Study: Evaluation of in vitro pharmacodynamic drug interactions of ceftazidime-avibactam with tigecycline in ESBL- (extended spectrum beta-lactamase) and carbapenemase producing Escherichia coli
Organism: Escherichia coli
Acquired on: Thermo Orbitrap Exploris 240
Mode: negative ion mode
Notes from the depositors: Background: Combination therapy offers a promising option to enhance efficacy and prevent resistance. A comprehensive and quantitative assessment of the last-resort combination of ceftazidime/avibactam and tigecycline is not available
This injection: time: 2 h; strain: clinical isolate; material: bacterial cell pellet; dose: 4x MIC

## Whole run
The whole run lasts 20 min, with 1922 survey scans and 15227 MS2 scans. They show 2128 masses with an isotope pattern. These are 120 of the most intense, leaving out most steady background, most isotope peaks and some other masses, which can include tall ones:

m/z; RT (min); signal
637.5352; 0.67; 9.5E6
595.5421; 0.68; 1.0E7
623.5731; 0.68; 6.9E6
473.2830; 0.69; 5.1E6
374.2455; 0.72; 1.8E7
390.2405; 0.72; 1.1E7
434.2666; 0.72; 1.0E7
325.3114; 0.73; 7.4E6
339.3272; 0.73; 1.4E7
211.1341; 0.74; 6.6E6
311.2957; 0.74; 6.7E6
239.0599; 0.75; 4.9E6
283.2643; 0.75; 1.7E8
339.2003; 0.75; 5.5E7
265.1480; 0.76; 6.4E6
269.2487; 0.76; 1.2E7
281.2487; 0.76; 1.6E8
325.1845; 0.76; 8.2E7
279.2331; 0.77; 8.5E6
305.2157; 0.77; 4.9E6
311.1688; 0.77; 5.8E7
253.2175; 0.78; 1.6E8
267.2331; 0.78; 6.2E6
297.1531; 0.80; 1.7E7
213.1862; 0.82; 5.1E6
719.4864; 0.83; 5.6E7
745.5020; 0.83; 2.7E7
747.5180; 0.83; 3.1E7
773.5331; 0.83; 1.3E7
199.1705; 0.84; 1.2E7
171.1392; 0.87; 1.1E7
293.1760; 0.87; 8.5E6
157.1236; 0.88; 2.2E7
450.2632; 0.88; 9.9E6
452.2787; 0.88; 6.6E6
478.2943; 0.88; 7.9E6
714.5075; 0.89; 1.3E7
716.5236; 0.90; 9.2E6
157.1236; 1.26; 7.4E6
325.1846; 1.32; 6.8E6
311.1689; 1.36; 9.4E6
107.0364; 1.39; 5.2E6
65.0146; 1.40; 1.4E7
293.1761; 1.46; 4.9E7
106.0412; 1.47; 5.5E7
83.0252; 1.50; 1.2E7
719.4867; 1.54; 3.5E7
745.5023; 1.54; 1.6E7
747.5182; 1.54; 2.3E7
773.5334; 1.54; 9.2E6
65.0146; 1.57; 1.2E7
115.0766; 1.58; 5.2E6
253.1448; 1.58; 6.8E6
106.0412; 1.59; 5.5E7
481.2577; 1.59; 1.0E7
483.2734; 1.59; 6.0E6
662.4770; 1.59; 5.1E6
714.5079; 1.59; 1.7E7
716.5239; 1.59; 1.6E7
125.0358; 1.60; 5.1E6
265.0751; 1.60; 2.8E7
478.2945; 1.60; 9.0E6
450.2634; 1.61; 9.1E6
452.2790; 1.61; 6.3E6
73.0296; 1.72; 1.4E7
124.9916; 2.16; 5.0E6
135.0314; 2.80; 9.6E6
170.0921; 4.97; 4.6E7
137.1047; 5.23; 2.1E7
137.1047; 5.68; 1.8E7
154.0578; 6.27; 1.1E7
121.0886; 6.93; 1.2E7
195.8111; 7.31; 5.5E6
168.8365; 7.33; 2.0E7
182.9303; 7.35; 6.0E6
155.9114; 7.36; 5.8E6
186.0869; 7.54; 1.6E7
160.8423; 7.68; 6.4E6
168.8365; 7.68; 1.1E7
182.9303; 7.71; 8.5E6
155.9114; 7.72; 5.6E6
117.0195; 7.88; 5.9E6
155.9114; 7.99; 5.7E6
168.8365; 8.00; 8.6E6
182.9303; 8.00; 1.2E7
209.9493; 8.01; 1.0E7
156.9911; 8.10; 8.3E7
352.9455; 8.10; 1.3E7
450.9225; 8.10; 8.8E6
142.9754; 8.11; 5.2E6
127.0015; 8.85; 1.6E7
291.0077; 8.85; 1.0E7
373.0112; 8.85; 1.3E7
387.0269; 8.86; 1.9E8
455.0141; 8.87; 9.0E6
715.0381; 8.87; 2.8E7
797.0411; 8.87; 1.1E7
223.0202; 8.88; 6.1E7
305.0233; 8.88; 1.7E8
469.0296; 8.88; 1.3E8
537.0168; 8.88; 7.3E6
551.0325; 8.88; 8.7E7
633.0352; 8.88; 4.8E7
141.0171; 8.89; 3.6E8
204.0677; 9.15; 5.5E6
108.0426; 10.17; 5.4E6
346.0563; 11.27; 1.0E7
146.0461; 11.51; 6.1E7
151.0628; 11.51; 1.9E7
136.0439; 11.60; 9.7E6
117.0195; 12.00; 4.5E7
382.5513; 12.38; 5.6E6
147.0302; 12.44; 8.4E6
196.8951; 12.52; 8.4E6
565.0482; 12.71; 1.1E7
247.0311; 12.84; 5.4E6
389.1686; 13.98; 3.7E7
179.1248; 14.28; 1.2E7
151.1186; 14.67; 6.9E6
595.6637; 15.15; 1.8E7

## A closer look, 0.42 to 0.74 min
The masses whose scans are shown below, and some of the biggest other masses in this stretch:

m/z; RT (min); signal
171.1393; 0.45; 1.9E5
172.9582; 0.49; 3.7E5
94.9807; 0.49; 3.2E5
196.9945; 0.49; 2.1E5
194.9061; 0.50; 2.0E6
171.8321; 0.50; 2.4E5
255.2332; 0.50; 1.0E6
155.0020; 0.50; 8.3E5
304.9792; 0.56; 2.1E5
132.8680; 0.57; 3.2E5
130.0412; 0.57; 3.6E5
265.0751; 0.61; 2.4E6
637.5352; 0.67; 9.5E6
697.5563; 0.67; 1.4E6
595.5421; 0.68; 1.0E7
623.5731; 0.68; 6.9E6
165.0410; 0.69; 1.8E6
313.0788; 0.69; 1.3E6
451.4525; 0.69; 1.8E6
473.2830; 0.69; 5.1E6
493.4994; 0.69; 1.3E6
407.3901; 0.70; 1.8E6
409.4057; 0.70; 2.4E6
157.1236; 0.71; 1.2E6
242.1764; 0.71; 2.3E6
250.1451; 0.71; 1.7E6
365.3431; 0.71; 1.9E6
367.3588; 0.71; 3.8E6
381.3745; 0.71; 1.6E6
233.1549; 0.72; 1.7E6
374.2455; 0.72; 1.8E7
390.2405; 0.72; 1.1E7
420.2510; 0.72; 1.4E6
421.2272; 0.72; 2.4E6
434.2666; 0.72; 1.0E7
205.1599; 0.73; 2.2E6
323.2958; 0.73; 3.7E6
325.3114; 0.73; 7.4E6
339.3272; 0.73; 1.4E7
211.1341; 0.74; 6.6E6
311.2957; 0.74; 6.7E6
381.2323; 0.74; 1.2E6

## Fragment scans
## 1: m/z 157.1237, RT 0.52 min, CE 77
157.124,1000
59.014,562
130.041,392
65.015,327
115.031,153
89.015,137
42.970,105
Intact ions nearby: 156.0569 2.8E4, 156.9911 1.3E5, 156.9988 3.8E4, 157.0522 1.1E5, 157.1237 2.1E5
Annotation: C9H17O2-; most likely C9H18O2 as [M-H]-. No structure assigned. The spectrum may be mixed.

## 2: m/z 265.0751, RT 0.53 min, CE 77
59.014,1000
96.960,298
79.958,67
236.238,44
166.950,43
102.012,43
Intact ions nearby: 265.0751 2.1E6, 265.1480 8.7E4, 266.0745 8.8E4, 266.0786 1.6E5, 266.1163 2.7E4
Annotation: C10H17O6S-; most likely C10H18O6S as [M-H]-. No structure assigned. This scan alone may not settle the call. Estimated probability 0.79.
Assigned peaks: 59.014 = C2H3O2-; 96.960 = HO4S-

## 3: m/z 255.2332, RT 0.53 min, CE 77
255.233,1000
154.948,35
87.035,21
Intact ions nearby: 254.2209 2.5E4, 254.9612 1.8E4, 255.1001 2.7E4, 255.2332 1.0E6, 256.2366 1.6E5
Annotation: Ion formula C16H31O2-; adduct and structure open. This scan alone may not settle the call.

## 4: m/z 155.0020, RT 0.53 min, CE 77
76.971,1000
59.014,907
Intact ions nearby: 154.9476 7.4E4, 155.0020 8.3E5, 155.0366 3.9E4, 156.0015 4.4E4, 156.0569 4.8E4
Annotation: Ion formula probably C3H7O5S-. Estimated probability 0.72.
Assigned peaks: 59.014 = C2H3O2- (CH4O3S lost); 76.971 = CHO2S- (C2H6O3 lost)
Candidates, with the chance of each: 6% LLQ, O=S(=O)(O)CC(O)CO as [M-H]-; 4% methyl hydroxymethanesulfinate, COS(=O)CO as [M+HCOO]-; 4% 1,2,3-trihydroxypropane-1-sulfinic acid, O=S(O)C(O)C(O)CO as [M-H]-; 86% not listed

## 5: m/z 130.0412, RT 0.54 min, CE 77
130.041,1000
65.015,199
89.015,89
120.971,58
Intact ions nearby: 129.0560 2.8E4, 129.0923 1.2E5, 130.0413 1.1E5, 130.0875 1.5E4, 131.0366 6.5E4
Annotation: C7H4N3-; most likely C7H5N3 as [M-H]-. No structure assigned. Estimated probability 0.88.
Assigned peaks: 65.015 = C3HN2- (C4H3N lost); 130.041 = C7H4N3- (precursor)
Candidates for C7H5N3 [M-H]-, with the chance of each: 4% 2-(1,3-dihydropyrrol-2-ylidene)propanedinitrile, N#CC(C#N)=C1CC=CN1; 4% 3-(2-methylpyrazol-3-yl)prop-2-ynenitrile, Cn1nccc1C#CC#N; 3% 1,4,10-triazabicyclo[5.3.0]deca-2,3,5,7,9-pentaene, C1=Cn2nccc2C=CN=1; 89% not listed

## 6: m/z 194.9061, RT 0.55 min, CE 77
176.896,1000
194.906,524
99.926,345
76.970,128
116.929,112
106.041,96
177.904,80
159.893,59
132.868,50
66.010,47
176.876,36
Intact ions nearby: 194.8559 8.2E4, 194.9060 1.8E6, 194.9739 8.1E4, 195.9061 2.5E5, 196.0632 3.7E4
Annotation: Reads as inorganic or metal-containing ion. Estimated probability 0.80.

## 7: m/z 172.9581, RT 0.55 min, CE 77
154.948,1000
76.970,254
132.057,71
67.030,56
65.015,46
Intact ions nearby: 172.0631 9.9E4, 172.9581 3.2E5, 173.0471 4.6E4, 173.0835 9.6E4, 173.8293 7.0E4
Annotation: Ion formula probably C2H5O5S2-. This scan alone may not settle the call. Estimated probability 0.70.
Assigned peaks: 76.970 = CHO2S- (CH4O3S lost); 154.948 = C2H3O4S2- (H2O lost)

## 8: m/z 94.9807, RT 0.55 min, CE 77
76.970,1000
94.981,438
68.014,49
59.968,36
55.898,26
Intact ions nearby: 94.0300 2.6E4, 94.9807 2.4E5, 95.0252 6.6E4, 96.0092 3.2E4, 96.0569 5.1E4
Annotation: CH3O3S-; most likely CH4O3S as [M-H]-. No structure assigned. This scan alone may not settle the call. Estimated probability 0.73.
Assigned peaks: 76.970 = CHO2S- (H2O lost); 94.981 = CH3O3S- (precursor)
Candidates for CH4O3S [M-H]-, with the chance of each: 29% Methanesulfonic acid, CS(=O)(=O)O; 5% C=S(=O)(O)O; 3% hydroxymethanesulfinic acid, O=S(O)CO; 63% not listed

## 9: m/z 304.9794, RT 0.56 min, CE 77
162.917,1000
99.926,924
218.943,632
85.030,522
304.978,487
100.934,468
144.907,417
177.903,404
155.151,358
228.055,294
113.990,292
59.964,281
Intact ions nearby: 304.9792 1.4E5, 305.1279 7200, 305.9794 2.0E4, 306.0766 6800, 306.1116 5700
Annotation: Reads as inorganic or metal-containing ion. Estimated probability 0.80.

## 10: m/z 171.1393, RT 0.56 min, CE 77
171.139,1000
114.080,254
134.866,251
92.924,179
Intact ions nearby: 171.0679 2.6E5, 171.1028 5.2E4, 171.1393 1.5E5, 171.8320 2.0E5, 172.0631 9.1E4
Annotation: Ion formula C10H19O2-; adduct and structure open. The spectrum may be mixed.

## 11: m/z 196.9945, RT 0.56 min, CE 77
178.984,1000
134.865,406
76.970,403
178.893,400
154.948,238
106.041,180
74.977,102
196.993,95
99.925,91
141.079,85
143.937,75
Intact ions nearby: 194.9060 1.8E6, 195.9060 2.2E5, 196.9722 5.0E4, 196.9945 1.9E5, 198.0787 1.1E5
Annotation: Reads as inorganic or metal-containing ion. Estimated probability 0.80. The spectrum may be mixed.

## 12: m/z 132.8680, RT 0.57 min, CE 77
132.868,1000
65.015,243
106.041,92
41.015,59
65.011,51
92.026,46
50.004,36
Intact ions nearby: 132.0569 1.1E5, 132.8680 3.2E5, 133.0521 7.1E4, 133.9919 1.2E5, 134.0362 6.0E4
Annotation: No formula scored well. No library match.

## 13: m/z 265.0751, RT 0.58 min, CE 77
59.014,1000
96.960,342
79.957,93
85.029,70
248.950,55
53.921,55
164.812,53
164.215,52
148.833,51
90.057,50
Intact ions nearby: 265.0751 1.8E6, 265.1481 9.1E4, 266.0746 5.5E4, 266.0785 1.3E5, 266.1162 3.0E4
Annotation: Ion formula probably C10H17O6S-. This scan alone may not settle the call. Estimated probability 0.87.
Assigned peaks: 59.014 = C2H3O2-; 85.029 = C4H5O2-; 96.960 = HO4S-

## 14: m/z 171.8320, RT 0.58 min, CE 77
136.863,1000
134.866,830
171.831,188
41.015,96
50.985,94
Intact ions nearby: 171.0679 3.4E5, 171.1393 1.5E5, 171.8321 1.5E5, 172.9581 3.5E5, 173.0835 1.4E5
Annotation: Reads as inorganic or metal-containing ion. This scan alone may not settle the call. Estimated probability 0.78. The spectrum may be mixed.

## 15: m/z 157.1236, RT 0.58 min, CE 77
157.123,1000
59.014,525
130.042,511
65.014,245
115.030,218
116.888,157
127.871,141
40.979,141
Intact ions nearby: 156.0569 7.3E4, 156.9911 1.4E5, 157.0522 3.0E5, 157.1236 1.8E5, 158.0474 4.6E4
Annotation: C9H17O2-; most likely C9H18O2 as [M-H]-. No structure assigned. The spectrum may be mixed.

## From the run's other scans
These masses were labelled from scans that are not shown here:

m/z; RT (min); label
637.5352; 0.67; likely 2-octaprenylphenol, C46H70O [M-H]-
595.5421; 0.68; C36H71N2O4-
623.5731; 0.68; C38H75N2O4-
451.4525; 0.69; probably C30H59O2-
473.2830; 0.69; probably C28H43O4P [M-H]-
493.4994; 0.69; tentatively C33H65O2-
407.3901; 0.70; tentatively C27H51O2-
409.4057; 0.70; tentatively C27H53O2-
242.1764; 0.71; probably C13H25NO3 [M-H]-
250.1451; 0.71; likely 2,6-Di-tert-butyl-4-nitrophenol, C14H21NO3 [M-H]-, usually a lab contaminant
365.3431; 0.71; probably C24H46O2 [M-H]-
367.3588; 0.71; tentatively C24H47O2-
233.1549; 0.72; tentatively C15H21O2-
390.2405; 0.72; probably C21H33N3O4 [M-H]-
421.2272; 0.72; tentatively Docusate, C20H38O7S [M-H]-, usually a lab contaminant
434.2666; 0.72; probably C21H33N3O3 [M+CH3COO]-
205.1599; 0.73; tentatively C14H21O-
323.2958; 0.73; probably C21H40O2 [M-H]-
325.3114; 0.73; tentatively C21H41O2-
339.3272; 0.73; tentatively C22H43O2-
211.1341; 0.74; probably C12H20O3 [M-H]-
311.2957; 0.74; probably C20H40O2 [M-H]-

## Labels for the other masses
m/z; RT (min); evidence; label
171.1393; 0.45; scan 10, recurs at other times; probably C10H19O2- (the spectrum may be mixed) (perhaps background, or a peak's tail)
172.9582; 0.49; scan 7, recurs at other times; tentatively C2H5O5S2- (perhaps background, or a peak's tail)
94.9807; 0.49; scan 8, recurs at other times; probably CH4O3S [M-H]- (perhaps background, or a peak's tail)
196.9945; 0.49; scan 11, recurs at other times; probably an inorganic or metal-containing ion (perhaps background, or a peak's tail)
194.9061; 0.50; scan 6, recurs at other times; probably an inorganic or metal-containing ion (perhaps background, or a peak's tail)
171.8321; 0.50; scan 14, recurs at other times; probably an inorganic or metal-containing ion (perhaps background, or a peak's tail)
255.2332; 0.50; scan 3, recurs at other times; probably C16H31O2- (perhaps background, or a peak's tail)
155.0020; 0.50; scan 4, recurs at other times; tentatively C3H7O5S- (perhaps background, or a peak's tail)
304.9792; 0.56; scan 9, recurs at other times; probably an inorganic or metal-containing ion (perhaps background, or a peak's tail)
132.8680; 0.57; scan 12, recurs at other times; unassigned (perhaps background, or a peak's tail)
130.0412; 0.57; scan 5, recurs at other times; probably C7H5N3 [M-H]- (perhaps background, or a peak's tail)
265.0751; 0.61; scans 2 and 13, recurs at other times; probably C10H18O6S [M-H]- (perhaps background, or a peak's tail)
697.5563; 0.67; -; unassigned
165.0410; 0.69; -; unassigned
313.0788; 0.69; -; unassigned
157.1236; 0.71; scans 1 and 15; probably C9H18O2 [M-H]- (the spectrum may be mixed)
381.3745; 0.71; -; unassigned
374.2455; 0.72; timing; probably [M-H]- of the molecule that gives 434.2666 (C21H33N3O3)
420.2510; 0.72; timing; probably [M+HCOO]- of the molecule that gives 434.2666 (C21H33N3O3)
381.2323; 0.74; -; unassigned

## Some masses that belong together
- At 0.72 min, 3 masses probably come from one molecule, C21H33N3O3: 434.2666 [M+CH3COO]-, 374.2455 [M-H]- and 420.2510 [M+HCOO]-.